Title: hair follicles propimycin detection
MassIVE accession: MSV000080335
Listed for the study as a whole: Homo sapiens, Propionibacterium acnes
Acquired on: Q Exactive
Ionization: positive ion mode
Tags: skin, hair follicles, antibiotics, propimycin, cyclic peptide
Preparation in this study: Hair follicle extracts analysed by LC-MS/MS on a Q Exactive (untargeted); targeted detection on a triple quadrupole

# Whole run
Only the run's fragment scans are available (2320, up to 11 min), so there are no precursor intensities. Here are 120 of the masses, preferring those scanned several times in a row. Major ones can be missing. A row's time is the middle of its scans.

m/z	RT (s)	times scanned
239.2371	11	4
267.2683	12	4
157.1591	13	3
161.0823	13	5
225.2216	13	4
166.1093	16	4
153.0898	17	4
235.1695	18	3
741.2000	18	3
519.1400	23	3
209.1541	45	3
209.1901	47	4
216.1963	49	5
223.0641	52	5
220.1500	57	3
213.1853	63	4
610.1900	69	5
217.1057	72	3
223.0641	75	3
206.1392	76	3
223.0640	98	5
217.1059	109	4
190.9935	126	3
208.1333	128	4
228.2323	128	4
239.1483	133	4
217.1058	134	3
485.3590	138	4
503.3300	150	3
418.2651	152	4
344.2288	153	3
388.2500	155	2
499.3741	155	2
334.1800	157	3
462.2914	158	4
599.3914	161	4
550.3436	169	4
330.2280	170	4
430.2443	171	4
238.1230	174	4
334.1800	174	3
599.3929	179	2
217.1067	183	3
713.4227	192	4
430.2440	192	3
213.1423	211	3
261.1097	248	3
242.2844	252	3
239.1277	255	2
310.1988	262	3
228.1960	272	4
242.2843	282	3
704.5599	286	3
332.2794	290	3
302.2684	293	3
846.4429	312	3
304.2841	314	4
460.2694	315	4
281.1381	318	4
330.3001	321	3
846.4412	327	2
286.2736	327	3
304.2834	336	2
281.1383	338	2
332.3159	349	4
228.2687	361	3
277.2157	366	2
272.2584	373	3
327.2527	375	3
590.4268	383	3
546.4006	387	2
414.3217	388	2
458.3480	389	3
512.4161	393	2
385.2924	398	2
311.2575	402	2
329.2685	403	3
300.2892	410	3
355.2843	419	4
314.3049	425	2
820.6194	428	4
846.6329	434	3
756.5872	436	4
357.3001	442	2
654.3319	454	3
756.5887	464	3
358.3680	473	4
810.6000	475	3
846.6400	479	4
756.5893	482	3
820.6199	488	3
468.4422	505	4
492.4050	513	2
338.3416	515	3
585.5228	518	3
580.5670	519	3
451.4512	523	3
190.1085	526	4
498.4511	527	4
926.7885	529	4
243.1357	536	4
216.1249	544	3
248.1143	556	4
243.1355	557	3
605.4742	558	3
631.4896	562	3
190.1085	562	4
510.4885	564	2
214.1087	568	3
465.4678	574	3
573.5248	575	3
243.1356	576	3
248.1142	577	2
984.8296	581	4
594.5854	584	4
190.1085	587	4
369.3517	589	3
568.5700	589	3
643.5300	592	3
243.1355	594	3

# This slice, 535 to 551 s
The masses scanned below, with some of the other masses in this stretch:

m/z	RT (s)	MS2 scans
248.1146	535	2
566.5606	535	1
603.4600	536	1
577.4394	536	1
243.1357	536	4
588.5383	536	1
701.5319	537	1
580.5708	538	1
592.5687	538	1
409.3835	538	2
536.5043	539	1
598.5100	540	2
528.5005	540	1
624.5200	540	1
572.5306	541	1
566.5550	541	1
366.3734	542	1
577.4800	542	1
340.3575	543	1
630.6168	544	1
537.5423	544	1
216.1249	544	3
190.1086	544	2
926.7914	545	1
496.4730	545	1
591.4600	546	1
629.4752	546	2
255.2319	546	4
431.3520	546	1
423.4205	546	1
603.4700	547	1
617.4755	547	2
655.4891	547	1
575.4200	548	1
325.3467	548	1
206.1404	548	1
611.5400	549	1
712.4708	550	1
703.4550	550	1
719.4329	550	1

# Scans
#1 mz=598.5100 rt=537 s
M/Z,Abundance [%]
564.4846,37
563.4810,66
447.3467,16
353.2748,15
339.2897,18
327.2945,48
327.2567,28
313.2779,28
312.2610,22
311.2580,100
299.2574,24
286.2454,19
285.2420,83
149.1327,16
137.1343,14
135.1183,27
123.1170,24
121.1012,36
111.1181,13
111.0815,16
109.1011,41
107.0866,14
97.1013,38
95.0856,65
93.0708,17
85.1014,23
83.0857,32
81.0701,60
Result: Small ions: 149.1327 C11H17+, 123.1170 C9H15+, 121.1012 C9H13+, 109.1011 C8H13+, 107.0866 C8H11+, 97.1013 C7H13+, 95.0856 C7H11+, 93.0708 C7H9+, 85.1014 C6H13+, 83.0857 C6H11+, 81.0701 C6H9+.

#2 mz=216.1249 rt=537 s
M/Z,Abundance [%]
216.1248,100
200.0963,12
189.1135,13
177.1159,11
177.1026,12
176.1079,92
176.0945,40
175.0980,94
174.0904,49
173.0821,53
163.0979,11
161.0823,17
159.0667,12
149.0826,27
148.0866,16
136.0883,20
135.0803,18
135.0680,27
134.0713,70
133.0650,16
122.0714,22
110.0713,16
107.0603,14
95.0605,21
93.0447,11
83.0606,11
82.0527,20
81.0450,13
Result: Best ion formula, uncertain: C11H14N5+. This spectrum alone may not be enough to confirm it.
Peak assignments:
- m/z 81.0450 C4H5N2+
- m/z 83.0606 C4H7N2+
- m/z 93.0447 C5H5N2+
- m/z 95.0605 C5H7N2+
- m/z 107.0603 C6H7N2+
- m/z 110.0713 C5H8N3+
- m/z 122.0714 C6H8N3+
- m/z 134.0713 C7H8N3+
- m/z 148.0866 C8H10N3+
- m/z 149.0826 C7H9N4+
- m/z 159.0667 C8H7N4+
- m/z 161.0823 C8H9N4+
- m/z 163.0979 C8H11N4+
- m/z 173.0821 C9H9N4+
- m/z 174.0904 C9H10N4+•
- m/z 175.0980 C9H11N4+
- m/z 189.1135 C10H13N4+
- m/z 216.1248 C11H14N5+ precursor

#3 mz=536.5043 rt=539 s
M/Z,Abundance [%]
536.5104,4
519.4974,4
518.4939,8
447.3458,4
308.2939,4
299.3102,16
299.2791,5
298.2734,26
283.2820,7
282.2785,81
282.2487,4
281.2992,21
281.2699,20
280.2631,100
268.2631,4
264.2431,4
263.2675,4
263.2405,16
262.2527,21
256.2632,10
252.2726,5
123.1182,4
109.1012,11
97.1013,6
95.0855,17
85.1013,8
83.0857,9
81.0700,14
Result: Likely formula C34H65NO3 ([M+H]+, ion C34H66NO3+).
Peak assignments:
- m/z 81.0700 C6H9+
- m/z 83.0857 C6H11+
- m/z 85.1013 C6H13+
- m/z 95.0855 C7H11+
- m/z 97.1013 C7H13+
- m/z 109.1012 C8H13+
- m/z 256.2632 C16H34NO+
- m/z 262.2527 C18H32N+
- m/z 268.2631 C17H34NO+
- m/z 280.2631 C18H34NO+
- m/z 282.2785 C18H36NO+
- m/z 298.2734 C18H36NO2+
- m/z 308.2939 C20H38NO+
- m/z 518.4939 C34H64NO2+
Candidates for C34H65NO3 [M+H]+, with the chance of each:
- 0.13 CCCCCCCCCCCCCC=CC(O)C(C=O)NC(=O)CCCCCCCCCCCCCCC
- 0.87 not listed

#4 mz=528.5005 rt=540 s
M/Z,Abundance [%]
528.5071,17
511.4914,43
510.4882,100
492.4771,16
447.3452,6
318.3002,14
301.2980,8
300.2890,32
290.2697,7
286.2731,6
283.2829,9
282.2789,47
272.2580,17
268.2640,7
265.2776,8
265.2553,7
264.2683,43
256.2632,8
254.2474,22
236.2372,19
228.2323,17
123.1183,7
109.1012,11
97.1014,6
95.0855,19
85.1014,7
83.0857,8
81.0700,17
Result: Tentatively the lipid Cer 32:0;O3 (C32H65NO4, [M+H]+).
Peak assignments:
- m/z 81.0700 C6H9+
- m/z 83.0857 C6H11+
- m/z 85.1014 C6H13+
- m/z 95.0855 C7H11+
- m/z 97.1014 C7H13+
- m/z 109.1012 C8H13+
- m/z 228.2323 C14H30NO+
- m/z 236.2372 C16H30N+
- m/z 254.2474 C16H32NO+
- m/z 256.2632 C16H34NO+
- m/z 264.2683 C18H34N+
- m/z 268.2640 C17H34NO+
- m/z 272.2580 C16H34NO2+
- m/z 282.2789 C18H36NO+
- m/z 286.2731 C17H36NO2+
- m/z 290.2697 C16H36NO3+
- m/z 300.2890 C18H38NO2+
- m/z 318.3002 C18H40NO3+
- m/z 492.4771 C32H62NO2+
- m/z 510.4882 C32H64NO3+

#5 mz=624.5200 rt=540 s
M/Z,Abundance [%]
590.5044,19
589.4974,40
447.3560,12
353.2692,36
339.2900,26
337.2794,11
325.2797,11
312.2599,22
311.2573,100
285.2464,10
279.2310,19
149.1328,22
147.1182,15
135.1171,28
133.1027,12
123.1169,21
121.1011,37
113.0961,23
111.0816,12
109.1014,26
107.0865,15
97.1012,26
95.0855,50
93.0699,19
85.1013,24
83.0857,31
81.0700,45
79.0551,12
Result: Best ion formula, uncertain: C37H70NO6+.
Peak assignments:
- m/z 79.0551 C6H7+
- m/z 81.0700 C6H9+
- m/z 83.0857 C6H11+
- m/z 85.1013 C6H13+
- m/z 93.0699 C7H9+
- m/z 95.0855 C7H11+
- m/z 97.1012 C7H13+
- m/z 107.0865 C8H11+
- m/z 109.1014 C8H13+
- m/z 113.0961 C7H13O+
- m/z 121.1011 C9H13+
- m/z 123.1169 C9H15+
- m/z 135.1171 C10H15+
- m/z 149.1328 C11H17+
- m/z 279.2310 C18H31O2+
- m/z 285.2464 C20H31N+•
- m/z 311.2573 C19H35O3+
- m/z 339.2900 C21H39O3+
- m/z 353.2692 C21H37O4+

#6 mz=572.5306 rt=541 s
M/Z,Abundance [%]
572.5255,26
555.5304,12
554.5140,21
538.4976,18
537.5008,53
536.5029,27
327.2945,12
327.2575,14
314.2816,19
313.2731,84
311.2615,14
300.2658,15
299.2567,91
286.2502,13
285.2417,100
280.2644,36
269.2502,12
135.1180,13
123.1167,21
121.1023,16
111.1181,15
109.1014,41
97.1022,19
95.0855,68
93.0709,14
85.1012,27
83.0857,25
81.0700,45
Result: Small ions: 123.1167 C9H15+, 109.1014 C8H13+, 97.1022 C7H13+, 95.0855 C7H11+, 93.0709 C7H9+, 85.1012 C6H13+, 83.0857 C6H11+, 81.0700 C6H9+.

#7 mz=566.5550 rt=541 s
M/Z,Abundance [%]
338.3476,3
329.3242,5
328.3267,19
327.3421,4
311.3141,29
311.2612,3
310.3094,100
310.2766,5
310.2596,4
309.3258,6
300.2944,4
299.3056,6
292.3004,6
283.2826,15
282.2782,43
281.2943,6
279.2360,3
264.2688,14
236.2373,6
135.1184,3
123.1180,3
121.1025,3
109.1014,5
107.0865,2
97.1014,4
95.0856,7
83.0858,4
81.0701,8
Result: Best ion formula, uncertain: C36H72NO3+. A better scan would help confirm this.
Peak assignments:
- m/z 81.0701 C6H9+
- m/z 95.0856 C7H11+
- m/z 97.1014 C7H13+
- m/z 109.1014 C8H13+
- m/z 236.2373 C16H30N+
- m/z 264.2688 C18H34N+
- m/z 282.2782 C18H36NO+
- m/z 292.3004 C20H38N+
- m/z 310.3094 C20H40NO+

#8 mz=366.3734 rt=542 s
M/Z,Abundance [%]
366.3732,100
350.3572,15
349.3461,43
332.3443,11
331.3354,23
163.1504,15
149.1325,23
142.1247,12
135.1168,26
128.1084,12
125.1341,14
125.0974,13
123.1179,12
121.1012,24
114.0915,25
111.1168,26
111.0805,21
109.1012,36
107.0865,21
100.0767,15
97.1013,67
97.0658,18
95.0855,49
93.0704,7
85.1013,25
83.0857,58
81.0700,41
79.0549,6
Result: Likely formula C24H47NO ([M+H]+, ion C24H48NO+).
Peak assignments:
- m/z 79.0549 C6H7+
- m/z 81.0700 C6H9+
- m/z 83.0857 C6H11+
- m/z 85.1013 C6H13+
- m/z 93.0704 C7H9+
- m/z 95.0855 C7H11+
- m/z 97.0658 C6H9O+
- m/z 97.1013 C7H13+
- m/z 100.0767 C5H10NO+
- m/z 107.0865 C8H11+
- m/z 109.1012 C8H13+
- m/z 111.0805 C7H11O+
- m/z 111.1168 C8H15+
- m/z 114.0915 C6H12NO+
- m/z 121.1012 C9H13+
- m/z 135.1168 C10H15+
- m/z 149.1325 C11H17+
- m/z 331.3354 C24H43+
- m/z 349.3461 C24H45O+
- m/z 366.3732 C24H48NO+ precursor

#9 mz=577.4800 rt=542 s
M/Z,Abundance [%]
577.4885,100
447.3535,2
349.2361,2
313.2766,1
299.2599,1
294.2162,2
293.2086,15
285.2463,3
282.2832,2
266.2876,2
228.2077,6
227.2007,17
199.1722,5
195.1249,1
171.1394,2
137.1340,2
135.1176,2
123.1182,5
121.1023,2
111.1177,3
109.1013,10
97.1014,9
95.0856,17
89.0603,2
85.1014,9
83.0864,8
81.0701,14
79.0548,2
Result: Formula candidates: C31H65N2O7+ 0.12. Small ions: 135.1176 C10H15+, 111.1177 C8H15+, 109.1013 C8H13+, 97.1014 C7H13+, 95.0856 C7H11+, 89.0603 C4H9O2+, 85.1014 C6H13+, 83.0864 C6H11+, 81.0701 C6H9+, 79.0548 C6H7+.

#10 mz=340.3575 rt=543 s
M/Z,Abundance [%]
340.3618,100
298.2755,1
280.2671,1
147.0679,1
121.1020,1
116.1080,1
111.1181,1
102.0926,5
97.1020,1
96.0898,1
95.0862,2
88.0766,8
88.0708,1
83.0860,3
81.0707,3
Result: Small ions: 121.1020 C9H13+, 116.1080 C6H14NO+, 97.1020 C7H13+, 95.0862 C7H11+, 88.0766 C4H10NO+, 83.0860 C6H11+, 81.0707 C6H9+.

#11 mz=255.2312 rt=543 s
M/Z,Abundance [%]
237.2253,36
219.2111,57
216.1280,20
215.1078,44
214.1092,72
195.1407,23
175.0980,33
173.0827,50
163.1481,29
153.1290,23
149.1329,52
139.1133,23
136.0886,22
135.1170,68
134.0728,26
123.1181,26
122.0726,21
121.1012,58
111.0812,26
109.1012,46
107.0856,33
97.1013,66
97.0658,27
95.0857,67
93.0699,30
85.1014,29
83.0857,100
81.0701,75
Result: Composition C16H31O2+; not identified further. Possibly formed in the source.

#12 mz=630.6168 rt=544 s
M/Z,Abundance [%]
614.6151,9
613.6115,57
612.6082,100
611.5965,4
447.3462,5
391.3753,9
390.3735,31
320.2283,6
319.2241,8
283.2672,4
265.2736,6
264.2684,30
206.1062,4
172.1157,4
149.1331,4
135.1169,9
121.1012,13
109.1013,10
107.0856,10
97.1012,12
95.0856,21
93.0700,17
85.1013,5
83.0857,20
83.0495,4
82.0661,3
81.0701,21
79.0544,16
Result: Best ion formula, uncertain: C42H80NO2+. A better scan would help confirm this.
Peak assignments:
- m/z 79.0544 C6H7+
- m/z 81.0701 C6H9+
- m/z 83.0495 C5H7O+
- m/z 83.0857 C6H11+
- m/z 85.1013 C6H13+
- m/z 93.0700 C7H9+
- m/z 95.0856 C7H11+
- m/z 97.1012 C7H13+
- m/z 107.0856 C8H11+
- m/z 109.1013 C8H13+
- m/z 121.1012 C9H13+
- m/z 135.1169 C10H15+
- m/z 264.2684 C18H34N+
- m/z 390.3735 C26H48NO+
- m/z 612.6082 C42H78NO+

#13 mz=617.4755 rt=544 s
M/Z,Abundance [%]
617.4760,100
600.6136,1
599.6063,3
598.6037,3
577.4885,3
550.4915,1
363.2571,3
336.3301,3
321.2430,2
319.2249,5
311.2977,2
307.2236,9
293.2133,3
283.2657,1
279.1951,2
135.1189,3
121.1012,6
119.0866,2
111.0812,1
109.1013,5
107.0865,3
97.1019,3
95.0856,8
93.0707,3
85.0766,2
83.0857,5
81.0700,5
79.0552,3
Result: Best ion formula, uncertain: C36H66NaO6+.
Peak assignments:
- m/z 79.0552 C6H7+
- m/z 81.0700 C6H9+
- m/z 83.0857 C6H11+
- m/z 93.0707 C7H9+
- m/z 95.0856 C7H11+
- m/z 97.1019 C7H13+
- m/z 107.0865 C8H11+
- m/z 109.1013 C8H13+
- m/z 111.0812 C7H11O+
- m/z 119.0866 C9H11+
- m/z 121.1012 C9H13+
- m/z 279.1951 C17H27O3+
- m/z 307.2236 C17H32NaO3+
- m/z 321.2430 C20H33O3+
- m/z 617.4760 C36H66NaO6+ precursor

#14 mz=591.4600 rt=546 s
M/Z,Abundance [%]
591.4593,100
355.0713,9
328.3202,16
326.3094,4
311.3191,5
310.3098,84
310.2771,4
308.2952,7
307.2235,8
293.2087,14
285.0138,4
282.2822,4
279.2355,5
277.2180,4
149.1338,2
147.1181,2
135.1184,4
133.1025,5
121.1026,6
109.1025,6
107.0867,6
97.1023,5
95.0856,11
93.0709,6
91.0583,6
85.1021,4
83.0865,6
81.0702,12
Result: Best ion formula, uncertain: C34H64NaO6+. A better scan would help confirm this.

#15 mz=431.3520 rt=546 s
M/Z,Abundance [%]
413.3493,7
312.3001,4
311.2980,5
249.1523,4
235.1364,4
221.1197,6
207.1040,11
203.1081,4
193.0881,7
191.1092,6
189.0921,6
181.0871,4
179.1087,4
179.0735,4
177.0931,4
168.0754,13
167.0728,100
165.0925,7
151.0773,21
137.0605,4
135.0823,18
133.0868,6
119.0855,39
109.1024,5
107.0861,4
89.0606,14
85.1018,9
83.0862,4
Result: Small ions: 133.0868 C6H13O3+, 119.0855 C9H11+, 89.0606 C4H9O2+, 85.1018 C6H13+.

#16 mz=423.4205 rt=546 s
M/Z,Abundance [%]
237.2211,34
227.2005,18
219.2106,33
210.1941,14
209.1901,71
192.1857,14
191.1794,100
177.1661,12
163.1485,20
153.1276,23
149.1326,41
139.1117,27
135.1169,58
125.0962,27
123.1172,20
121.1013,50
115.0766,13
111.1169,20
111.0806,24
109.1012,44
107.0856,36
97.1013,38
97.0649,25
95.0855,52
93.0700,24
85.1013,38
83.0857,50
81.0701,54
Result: Likely formula C28H54O2 ([M+H]+, ion C28H55O2+). Likely class: Fatty Acyls.
Peak assignments:
- m/z 81.0701 C6H9+
- m/z 83.0857 C6H11+
- m/z 85.1013 C6H13+
- m/z 93.0700 C7H9+
- m/z 95.0855 C7H11+
- m/z 97.0649 C6H9O+
- m/z 97.1013 C7H13+
- m/z 107.0856 C8H11+
- m/z 109.1012 C8H13+
- m/z 111.0806 C7H11O+
- m/z 111.1169 C8H15+
- m/z 121.1013 C9H13+
- m/z 123.1172 C9H15+
- m/z 125.0962 C8H13O+
- m/z 135.1169 C10H15+
- m/z 139.1117 C9H15O+
- m/z 149.1326 C11H17+
- m/z 153.1276 C10H17O+
- m/z 163.1485 C12H19+
- m/z 191.1794 C14H23+
- m/z 209.1901 C14H25O+
- m/z 219.2106 C16H27+
- m/z 227.2005 C14H27O2+
- m/z 237.2211 C16H29O+

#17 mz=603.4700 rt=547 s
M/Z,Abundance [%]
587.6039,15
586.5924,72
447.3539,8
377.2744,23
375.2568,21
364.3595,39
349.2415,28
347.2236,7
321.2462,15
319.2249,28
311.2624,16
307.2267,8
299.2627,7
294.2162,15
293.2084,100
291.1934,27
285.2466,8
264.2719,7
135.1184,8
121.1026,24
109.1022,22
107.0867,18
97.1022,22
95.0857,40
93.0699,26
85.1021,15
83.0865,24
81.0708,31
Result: Small ions: 109.1022 C8H13+, 97.1022 C7H13+, 95.0857 C7H11+, 93.0699 C7H9+, 85.1021 C6H13+, 83.0865 C6H11+, 81.0708 C6H9+.

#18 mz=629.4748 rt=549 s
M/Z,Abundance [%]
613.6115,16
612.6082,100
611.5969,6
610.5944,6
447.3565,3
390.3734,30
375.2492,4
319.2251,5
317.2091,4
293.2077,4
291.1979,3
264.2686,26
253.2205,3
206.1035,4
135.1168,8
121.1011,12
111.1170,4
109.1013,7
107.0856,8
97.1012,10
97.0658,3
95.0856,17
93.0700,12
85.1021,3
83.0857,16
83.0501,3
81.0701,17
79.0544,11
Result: Composition C37H66NaO6+; not identified further.

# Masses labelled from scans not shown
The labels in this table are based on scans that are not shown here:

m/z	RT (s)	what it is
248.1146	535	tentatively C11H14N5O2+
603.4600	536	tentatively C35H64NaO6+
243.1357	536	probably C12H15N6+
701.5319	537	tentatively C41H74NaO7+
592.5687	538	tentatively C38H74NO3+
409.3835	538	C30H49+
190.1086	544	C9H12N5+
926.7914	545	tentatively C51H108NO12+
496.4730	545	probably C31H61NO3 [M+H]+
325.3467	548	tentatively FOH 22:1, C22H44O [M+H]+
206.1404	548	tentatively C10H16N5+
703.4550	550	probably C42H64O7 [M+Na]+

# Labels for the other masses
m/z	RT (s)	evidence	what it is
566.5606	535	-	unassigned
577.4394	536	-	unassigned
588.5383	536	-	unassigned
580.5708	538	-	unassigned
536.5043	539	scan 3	probably C34H65NO3 [M+H]+
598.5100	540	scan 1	unassigned
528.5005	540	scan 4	tentatively Cer 32:0;O3, C32H65NO4 [M+H]+
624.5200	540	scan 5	tentatively C37H70NO6+
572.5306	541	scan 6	unassigned
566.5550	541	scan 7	tentatively C36H72NO3+
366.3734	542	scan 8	probably C24H47NO [M+H]+
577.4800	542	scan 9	unassigned
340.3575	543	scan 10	unassigned
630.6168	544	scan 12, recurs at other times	tentatively C42H80NO2+ (perhaps background, or a peak's tail)
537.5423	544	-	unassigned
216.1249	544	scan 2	tentatively C11H14N5+
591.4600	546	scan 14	tentatively C34H64NaO6+
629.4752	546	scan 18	probably C37H66NaO6+
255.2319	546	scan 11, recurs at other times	probably C16H31O2+ (perhaps background, or a peak's tail)
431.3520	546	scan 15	unassigned
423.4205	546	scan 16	probably C28H54O2 [M+H]+
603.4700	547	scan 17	unassigned
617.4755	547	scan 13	tentatively C36H66NaO6+
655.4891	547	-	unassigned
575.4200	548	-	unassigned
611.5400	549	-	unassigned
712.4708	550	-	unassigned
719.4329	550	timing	probably [M+K]+ of the molecule that gives 703.4550 (C42H64O7)

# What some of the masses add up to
- At 550 s, 2 masses probably come from one molecule, C42H64O7: 703.4550 [M+Na]+ and 719.4329 [M+K]+.